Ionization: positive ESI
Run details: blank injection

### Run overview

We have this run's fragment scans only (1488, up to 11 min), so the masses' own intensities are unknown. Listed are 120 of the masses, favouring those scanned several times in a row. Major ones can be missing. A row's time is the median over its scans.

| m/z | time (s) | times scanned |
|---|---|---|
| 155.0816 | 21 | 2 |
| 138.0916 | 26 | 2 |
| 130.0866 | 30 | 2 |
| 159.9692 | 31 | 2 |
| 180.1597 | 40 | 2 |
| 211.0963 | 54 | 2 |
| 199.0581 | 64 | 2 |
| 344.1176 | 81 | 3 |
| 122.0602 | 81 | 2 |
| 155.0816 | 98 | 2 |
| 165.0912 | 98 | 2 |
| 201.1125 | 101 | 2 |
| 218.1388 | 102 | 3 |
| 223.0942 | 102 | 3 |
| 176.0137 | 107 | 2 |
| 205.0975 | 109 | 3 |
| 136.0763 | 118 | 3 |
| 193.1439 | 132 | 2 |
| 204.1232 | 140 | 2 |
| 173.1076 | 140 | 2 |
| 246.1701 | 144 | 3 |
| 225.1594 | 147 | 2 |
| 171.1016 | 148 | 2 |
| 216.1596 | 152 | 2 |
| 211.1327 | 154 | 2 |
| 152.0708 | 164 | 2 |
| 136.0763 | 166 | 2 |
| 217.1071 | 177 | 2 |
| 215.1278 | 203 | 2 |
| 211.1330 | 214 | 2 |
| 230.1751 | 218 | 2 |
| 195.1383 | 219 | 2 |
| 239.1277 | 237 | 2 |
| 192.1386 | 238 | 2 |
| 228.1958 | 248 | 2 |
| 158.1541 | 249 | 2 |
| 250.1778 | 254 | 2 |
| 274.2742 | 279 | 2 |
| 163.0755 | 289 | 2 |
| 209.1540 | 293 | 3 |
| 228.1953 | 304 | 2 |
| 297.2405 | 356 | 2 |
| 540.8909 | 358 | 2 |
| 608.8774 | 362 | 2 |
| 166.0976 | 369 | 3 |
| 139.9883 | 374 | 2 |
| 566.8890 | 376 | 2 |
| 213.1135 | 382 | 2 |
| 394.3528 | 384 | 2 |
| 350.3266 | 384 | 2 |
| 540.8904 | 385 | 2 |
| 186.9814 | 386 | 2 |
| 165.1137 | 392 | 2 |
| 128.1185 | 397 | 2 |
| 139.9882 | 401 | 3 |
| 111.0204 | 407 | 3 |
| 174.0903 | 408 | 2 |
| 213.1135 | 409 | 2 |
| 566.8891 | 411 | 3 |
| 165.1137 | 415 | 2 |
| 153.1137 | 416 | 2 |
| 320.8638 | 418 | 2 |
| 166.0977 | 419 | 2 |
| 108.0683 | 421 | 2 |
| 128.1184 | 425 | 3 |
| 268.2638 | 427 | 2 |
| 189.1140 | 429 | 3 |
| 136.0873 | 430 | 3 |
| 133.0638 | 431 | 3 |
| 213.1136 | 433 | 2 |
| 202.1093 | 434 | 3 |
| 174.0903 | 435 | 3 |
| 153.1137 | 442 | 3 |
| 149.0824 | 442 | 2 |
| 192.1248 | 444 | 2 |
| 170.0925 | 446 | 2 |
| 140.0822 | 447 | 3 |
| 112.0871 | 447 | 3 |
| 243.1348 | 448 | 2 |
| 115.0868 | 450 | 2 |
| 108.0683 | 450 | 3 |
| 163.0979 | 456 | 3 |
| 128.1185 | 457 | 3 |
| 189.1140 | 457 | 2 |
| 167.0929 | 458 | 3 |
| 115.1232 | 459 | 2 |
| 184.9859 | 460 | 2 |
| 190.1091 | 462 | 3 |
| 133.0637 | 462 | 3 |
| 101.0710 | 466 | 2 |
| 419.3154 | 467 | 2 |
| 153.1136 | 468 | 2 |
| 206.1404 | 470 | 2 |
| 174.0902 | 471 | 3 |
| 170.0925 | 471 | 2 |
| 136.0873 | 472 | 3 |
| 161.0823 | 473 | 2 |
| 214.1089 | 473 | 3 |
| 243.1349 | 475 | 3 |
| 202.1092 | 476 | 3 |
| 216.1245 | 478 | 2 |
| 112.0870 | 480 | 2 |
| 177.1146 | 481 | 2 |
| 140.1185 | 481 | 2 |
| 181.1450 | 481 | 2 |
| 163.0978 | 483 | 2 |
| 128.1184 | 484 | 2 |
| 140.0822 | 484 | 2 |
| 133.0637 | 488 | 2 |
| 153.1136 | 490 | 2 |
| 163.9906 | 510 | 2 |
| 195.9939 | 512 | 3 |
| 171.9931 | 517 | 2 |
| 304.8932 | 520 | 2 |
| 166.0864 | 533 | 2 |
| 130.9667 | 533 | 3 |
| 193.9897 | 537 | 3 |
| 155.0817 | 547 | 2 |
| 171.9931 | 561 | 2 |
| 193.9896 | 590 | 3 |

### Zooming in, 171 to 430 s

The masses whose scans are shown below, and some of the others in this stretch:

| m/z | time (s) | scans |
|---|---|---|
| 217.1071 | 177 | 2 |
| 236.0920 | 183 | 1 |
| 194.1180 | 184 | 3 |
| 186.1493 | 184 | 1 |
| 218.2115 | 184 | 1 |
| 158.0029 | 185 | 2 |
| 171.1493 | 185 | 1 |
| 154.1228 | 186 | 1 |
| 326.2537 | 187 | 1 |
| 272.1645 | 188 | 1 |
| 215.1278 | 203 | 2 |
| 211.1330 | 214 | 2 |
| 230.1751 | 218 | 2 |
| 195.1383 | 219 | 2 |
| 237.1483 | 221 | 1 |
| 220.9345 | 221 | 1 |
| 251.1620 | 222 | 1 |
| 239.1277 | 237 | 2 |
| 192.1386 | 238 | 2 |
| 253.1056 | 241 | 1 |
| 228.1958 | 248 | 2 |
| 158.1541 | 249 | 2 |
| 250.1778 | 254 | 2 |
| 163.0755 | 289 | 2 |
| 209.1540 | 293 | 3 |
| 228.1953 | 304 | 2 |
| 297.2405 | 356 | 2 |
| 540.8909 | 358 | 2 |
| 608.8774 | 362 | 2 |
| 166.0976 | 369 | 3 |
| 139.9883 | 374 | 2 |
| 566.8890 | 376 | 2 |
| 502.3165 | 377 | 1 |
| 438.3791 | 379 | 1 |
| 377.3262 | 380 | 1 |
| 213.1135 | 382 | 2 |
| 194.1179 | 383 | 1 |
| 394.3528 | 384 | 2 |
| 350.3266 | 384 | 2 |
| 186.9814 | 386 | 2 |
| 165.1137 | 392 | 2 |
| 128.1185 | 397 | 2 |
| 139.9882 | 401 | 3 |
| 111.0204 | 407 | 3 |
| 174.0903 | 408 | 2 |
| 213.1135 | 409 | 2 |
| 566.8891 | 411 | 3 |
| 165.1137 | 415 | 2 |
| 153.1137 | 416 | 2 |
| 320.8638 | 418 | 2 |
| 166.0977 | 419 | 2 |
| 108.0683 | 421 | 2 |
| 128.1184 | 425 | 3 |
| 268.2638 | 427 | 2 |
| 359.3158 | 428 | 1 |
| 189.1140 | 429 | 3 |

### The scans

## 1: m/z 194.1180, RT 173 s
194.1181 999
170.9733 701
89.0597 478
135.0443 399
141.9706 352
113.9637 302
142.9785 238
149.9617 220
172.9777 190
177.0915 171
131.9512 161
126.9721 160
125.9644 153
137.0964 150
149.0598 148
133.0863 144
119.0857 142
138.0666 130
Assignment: Best ion formula, uncertain: C11H16NO2+. A better scan would help confirm this. Some main peaks are unassigned, so the spectrum may be mixed.

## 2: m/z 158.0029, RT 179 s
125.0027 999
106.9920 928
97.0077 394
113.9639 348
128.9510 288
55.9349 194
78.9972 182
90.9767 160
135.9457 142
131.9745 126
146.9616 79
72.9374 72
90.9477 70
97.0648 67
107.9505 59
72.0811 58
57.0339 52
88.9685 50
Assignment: No annotation.

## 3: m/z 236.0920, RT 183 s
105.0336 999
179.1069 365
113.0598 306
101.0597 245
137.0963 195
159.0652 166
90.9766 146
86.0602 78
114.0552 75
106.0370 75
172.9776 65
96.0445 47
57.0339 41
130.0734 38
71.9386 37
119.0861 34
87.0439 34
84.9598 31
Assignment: Ion formula C12H14NO4+; adduct and structure open.
Peaks:
- 57.0339 C3H5O+
- 86.0602 C4H8NO+
- 96.0445 C5H6NO+
- 101.0597 C5H9O2+
- 105.0336 C7H5O+
- 113.0598 C6H9O2+
- 114.0552 C5H8NO2+
- 137.0963 C9H13O+
- 159.0652 C7H11O4+

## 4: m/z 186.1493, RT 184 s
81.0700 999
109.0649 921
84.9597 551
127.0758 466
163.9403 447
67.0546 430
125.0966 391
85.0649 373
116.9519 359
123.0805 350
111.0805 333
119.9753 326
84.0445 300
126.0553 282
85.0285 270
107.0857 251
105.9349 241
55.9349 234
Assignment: Ion formula C10H20NO2+; adduct and structure open.
Peaks:
- 67.0546 C5H7+
- 81.0700 C6H9+
- 85.0285 C4H5O2+
- 85.0649 C5H9O+
- 107.0857 C8H11+
- 109.0649 C7H9O+
- 111.0805 C7H11O+
- 123.0805 C8H11O+
- 125.0966 C8H13O+
- 127.0758 C7H11O2+

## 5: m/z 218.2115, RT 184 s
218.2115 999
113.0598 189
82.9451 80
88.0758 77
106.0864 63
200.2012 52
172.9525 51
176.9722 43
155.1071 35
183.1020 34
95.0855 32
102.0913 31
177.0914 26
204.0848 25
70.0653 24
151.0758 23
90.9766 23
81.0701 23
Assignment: Ion formula C12H28NO2+; adduct and structure open.

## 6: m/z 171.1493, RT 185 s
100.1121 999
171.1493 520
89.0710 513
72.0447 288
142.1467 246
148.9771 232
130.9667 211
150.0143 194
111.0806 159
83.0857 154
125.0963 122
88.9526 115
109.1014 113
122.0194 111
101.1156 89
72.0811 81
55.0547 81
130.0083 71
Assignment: Ion C9H19N2O+, likely [M+H]+ of C9H18N2O; structure open.
Peaks:
- 55.0547 C4H7+
- 72.0447 C3H6NO+
- 72.0811 C4H10N+
- 83.0857 C6H11+
- 89.0710 C3H9N2O+
- 100.1121 C6H14N+
- 109.1014 C8H13+
- 111.0806 C7H11O+
- 125.0963 C8H13O+
- 171.1493 precursor

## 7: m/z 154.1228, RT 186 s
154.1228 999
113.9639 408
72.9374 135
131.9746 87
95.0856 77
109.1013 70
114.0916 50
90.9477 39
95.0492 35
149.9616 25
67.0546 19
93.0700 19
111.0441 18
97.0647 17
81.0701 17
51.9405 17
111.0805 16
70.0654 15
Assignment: Likely inorganic or metal-containing ion.

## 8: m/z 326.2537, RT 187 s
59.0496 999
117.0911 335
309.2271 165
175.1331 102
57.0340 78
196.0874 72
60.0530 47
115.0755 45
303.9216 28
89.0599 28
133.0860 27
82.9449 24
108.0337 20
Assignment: Likely PPG (5), CC(O)COC(C)COC(C)COC(C)COC(C)CO (C15H32O6, [M+NH4]+). Class: Organooxygen compounds.
Ranked candidates for C15H32O6 [M+NH4]+:
- PPG (5), CC(O)COC(C)COC(C)COC(C)COC(C)CO: 70%
- OCCCOCCCOCCCOCCCOCCCO: 9%
- CC(O)COCC(C)OC(C)COCC(C)OC(C)CO: 3%
- other: 18%
Peaks:
- 57.0340 C3H5O+
- 59.0496 C3H7O+
- 115.0755 C6H11O2+
- 117.0911 C6H13O2+
- 175.1331 C9H19O3+
- 309.2271 C15H33O6+

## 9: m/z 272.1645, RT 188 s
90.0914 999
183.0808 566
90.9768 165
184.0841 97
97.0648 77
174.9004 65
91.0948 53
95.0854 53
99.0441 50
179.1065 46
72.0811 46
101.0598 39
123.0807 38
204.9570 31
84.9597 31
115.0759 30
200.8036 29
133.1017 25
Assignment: Ion C17H22NO2+, likely [M+H]+ of C17H21NO2; structure open.
Ranked candidates for C17H21NO2 [M+H]+:
- CN(C)CCOC(c1ccccc1)c1ccccc1O (in silico): 17%
- other: 83%
Peaks:
- 72.0811 C4H10N+
- 90.0914 C4H12NO+
- 95.0854 C7H11+
- 97.0648 C6H9O+
- 99.0441 C5H7O2+
- 179.1065 C11H15O2+
- 183.0808 C13H11O+

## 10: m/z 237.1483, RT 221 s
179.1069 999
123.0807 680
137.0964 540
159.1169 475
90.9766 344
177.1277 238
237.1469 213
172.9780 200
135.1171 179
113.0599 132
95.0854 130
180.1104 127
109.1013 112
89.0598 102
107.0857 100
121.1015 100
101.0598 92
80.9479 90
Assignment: Ion C14H21O3+, likely [M+H]+ of C14H20O3; structure open.
Ranked candidates for C14H20O3 [M+H]+:
- CC(=O)C=C(C)C12OOC(C=C1C)CC2(C)C: 47%
- CC(=O)C=C(C)C12OC1(C)C1OC1CC2(C)C: 12%
- 4-[5-(4-oxopentan-2-yl)furan-2-yl]pentan-2-one, CC(=O)CC(C)c1ccc(C(C)CC(C)=O)o1: 10%
- other: 31%
Peaks:
- 95.0854 C7H11+
- 101.0598 C5H9O2+
- 107.0857 C8H11+
- 109.1013 C8H13+
- 113.0599 C6H9O2+
- 121.1015 C9H13+
- 123.0807 C8H11O+
- 135.1171 C10H15+
- 137.0964 C9H13O+
- 159.1169 C12H15+
- 177.1277 C12H17O+
- 179.1069 C11H15O2+
- 237.1469 precursor

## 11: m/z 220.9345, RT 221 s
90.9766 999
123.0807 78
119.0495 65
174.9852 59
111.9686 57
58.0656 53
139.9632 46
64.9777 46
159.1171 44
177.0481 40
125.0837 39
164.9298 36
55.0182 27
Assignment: Likely inorganic or metal-containing ion.

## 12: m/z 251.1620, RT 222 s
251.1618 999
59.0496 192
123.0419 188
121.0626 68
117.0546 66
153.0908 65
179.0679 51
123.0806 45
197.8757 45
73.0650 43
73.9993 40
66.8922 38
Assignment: Best ion formula, uncertain: C13H24NaO3+.
Ranked candidates for C13H24O3 [M+Na]+:
- 2,2-diethoxynon-4-yn-3-ol, CCCCC#CC(O)C(C)(OCC)OCC: 12%
- CC1CCC(C(C)C)C2(C1)OCC(CO)O2: 4%
- other: 84%
Peaks:
- 59.0496 C3H7O+
- 73.0650 C4H9O+
- 117.0546 C5H9O3+
- 121.0626 C6H10NaO+
- 123.0419 C5H8NaO2+
- 123.0806 C8H11O+
- 153.0908 C9H13O2+
- 179.0679 C8H12NaO3+
- 251.1618 precursor

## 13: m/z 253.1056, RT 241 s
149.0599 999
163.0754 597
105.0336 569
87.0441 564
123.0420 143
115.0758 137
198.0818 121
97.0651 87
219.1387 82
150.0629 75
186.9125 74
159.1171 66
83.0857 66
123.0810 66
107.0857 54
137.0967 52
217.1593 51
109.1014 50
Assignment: Ion C13H17O5+, likely [M+H]+ of C13H16O5; structure open. Class: Benzene and substituted derivatives.
Peaks:
- 83.0857 C6H11+
- 87.0441 C4H7O2+
- 97.0651 C6H9O+
- 105.0336 C7H5O+
- 107.0857 C8H11+
- 109.1014 C8H13+
- 115.0758 C6H11O2+
- 123.0810 C8H11O+
- 137.0967 C9H13O+
- 149.0599 C9H9O2+
- 163.0754 C10H11O2+

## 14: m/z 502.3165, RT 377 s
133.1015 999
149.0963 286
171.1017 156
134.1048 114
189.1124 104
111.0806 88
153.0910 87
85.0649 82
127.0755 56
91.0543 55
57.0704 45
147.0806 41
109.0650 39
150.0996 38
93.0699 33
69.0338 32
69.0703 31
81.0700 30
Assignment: [M+NH4]+ of C29H40O6; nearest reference CCCc1ccc(C2OC(C(O)CO)C3OC(c4ccc(CCC)cc4)OC(CCC)C3O2)cc1, or a close isomer. Belongs to Benzenoids / Benzene and substituted derivatives.
Peaks:
- 85.0649 C5H9O+
- 91.0543 C7H7+
- 109.0650 C7H9O+
- 133.1015 C10H13+
- 147.0806 C10H11O+
- 149.0963 C10H13O+
- 153.0910 C9H13O2+
- 171.1017 C9H15O3+
- 189.1124 C9H17O4+

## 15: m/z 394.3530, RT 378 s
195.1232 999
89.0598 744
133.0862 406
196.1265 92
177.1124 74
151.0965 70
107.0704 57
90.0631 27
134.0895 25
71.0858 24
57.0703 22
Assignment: Ion C21H48NO5+, likely [M+NH4]+ of C21H44O5; structure open. Class: Organooxygen compounds.
Ranked candidates for C21H44O5 [M+NH4]+:
- 2-[2-[2-(2-tridecoxyethoxy)ethoxy]ethoxy]ethanol, CCCCCCCCCCCCCOCCOCCOCCOCCO: 13%
- 2-[2-[2-(2-tridecan-7-yloxyethoxy)ethoxy]ethoxy]ethanol, CCCCCCC(CCCCCC)OCCOCCOCCOCCO: 6%
- CCCCCCCCCCCC(C)OCCOCCOCCOCCO (in silico): 4%
- other: 77%
Peaks:
- 107.0704 C4H11O3+
- 151.0965 C6H15O4+
- 195.1232 C8H19O5+

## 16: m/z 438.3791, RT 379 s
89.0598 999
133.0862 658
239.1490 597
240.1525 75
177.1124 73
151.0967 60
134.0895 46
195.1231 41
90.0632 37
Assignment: Ion C23H52NO6+, likely [M+NH4]+ of C23H48O6; structure open. Class: Organooxygen compounds.
Ranked candidates for C23H48O6 [M+NH4]+:
- 2-[2-[2-[2-(2-tridecoxyethoxy)ethoxy]ethoxy]ethoxy]ethanol, CCCCCCCCCCCCCOCCOCCOCCOCCOCCO: 13%
- CCCCCCCCCCCC(C)OCCOCCOCCOCCOCCO (in silico): 8%
- CCCCCCCC(CCCCC)OCCOCCOCCOCCOCCO: 3%
- other: 76%
Peaks:
- 151.0967 C6H15O4+
- 195.1231 C8H19O5+
- 239.1490 C10H23O6+

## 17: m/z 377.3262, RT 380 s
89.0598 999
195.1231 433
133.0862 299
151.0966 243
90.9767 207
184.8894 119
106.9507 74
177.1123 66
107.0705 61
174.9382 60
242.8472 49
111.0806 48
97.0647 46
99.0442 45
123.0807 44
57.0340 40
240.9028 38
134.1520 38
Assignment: Appears at about the same time as scan 15, and the two masses fit one molecule, C21H44O5, as [M+NH4]+ there and [M+H]+ here. That would make the ion C21H45O5+.
Ranked candidates for C21H44O5 [M+H]+:
- 2-[2-[2-(2-tridecoxyethoxy)ethoxy]ethoxy]ethanol, CCCCCCCCCCCCCOCCOCCOCCOCCO: 46%
- 2-[2-[2-[2-(11-methyldodecoxy)ethoxy]ethoxy]ethoxy]ethanol, CC(C)CCCCCCCCCCOCCOCCOCCOCCO: 3%
- other: 51%
Peaks:
- 57.0340 C3H5O+
- 97.0647 C6H9O+
- 99.0442 C5H7O2+
- 107.0705 C4H11O3+
- 111.0806 C7H11O+
- 123.0807 C8H11O+
- 151.0966 C6H15O4+
- 195.1231 C8H19O5+

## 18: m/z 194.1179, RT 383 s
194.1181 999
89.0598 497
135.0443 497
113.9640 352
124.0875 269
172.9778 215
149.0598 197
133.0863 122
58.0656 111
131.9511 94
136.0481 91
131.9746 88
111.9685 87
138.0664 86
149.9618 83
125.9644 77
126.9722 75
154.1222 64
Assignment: Ion C11H16NO2+, likely [M+H]+ of C11H15NO2; structure open.
Peaks:
- 58.0656 C3H8N+
- 135.0443 C8H7O2+
- 149.0598 C9H9O2+
- 194.1181 precursor

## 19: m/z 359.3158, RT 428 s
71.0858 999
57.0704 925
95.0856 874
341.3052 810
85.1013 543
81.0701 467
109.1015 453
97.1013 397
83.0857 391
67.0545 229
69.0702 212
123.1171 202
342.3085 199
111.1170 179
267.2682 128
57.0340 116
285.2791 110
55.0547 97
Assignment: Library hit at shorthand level: MG 18:0 | C21H42O4 | [M+H]+. Compound class: monoacylglycerol.
Peaks:
- 55.0547 C4H7+
- 57.0340 C3H5O+
- 57.0704 C4H9+
- 67.0545 C5H7+
- 69.0702 C5H9+
- 71.0858 C5H11+
- 81.0701 C6H9+
- 83.0857 C6H11+
- 85.1013 C6H13+
- 95.0856 C7H11+
- 97.1013 C7H13+
- 109.1015 C8H13+
- 111.1170 C8H15+
- 123.1171 C9H15+
- 267.2682 C18H35O+
- 285.2791 C18H37O2+
- 341.3052 C21H41O3+

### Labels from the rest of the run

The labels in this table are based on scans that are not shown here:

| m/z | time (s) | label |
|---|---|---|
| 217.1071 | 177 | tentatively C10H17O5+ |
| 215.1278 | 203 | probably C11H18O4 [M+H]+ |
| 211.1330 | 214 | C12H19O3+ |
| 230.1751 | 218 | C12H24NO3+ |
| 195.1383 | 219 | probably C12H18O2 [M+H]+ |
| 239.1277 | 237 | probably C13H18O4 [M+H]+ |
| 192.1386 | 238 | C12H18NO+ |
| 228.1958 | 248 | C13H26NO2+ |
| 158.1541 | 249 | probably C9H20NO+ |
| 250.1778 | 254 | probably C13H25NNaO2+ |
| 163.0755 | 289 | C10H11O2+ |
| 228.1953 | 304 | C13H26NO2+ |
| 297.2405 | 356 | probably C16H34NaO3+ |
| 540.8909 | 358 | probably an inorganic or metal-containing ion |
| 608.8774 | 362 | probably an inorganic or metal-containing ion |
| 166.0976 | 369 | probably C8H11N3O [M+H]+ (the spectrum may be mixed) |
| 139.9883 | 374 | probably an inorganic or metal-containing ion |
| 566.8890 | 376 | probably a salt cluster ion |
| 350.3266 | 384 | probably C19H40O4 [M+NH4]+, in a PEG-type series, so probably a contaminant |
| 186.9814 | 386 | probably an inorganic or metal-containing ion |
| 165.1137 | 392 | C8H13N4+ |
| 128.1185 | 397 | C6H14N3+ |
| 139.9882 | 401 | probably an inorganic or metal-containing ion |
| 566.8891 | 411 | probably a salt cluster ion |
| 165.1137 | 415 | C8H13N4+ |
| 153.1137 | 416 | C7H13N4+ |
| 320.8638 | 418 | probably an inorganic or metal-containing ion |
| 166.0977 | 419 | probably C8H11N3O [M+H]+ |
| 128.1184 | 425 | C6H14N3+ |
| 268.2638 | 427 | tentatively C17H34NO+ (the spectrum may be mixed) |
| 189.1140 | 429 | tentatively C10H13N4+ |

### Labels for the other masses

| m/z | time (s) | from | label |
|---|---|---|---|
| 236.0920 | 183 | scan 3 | C12H14NO4+ |
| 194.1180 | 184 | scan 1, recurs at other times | tentatively C11H16NO2+ (the spectrum may be mixed) (perhaps background, or a peak's tail) |
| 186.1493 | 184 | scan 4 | C10H20NO2+ |
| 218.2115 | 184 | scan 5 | probably C12H28NO2+ |
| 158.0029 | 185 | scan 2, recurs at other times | not assigned (perhaps background, or a peak's tail) |
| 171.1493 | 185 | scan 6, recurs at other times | probably C9H18N2O [M+H]+ (perhaps background, or a peak's tail) |
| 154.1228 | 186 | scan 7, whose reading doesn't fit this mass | not assigned |
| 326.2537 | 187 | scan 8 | likely PPG (5), C15H32O6 [M+NH4]+, usually a lab contaminant |
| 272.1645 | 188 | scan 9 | probably C17H21NO2 [M+H]+ |
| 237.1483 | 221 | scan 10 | probably C14H20O3 [M+H]+ |
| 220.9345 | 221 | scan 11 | probably an inorganic or metal-containing ion |
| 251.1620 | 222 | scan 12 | tentatively C13H24NaO3+ |
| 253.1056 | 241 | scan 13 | probably C13H16O5 [M+H]+ |
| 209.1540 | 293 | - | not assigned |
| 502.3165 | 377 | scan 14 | tentatively CCCc1ccc(C2OC(C(O)CO)C3OC(c4ccc(CCC)cc4)OC(CCC)C3O2)cc1 or an isomer, C29H40O6 [M+NH4]+ |
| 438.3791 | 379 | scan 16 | probably C23H48O6 [M+NH4]+, in a PEG-type series, so probably a contaminant |
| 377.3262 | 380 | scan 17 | probably C21H44O5 [M+H]+ |
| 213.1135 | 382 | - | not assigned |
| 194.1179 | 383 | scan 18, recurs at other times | probably C11H15NO2 [M+H]+ (perhaps background, or a peak's tail) |
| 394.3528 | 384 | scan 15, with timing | probably [M+NH4]+ of the molecule that gives 377.3262 (C21H44O5) |
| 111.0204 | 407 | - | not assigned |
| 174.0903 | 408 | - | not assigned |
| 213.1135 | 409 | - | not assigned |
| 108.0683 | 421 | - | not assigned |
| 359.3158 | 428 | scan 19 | putatively MG 18:0, C21H42O4 [M+H]+ |

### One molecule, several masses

- At 380 s, 2 masses probably come from one molecule, C21H44O5: 377.3262 [M+H]+ and 394.3528 [M+NH4]+.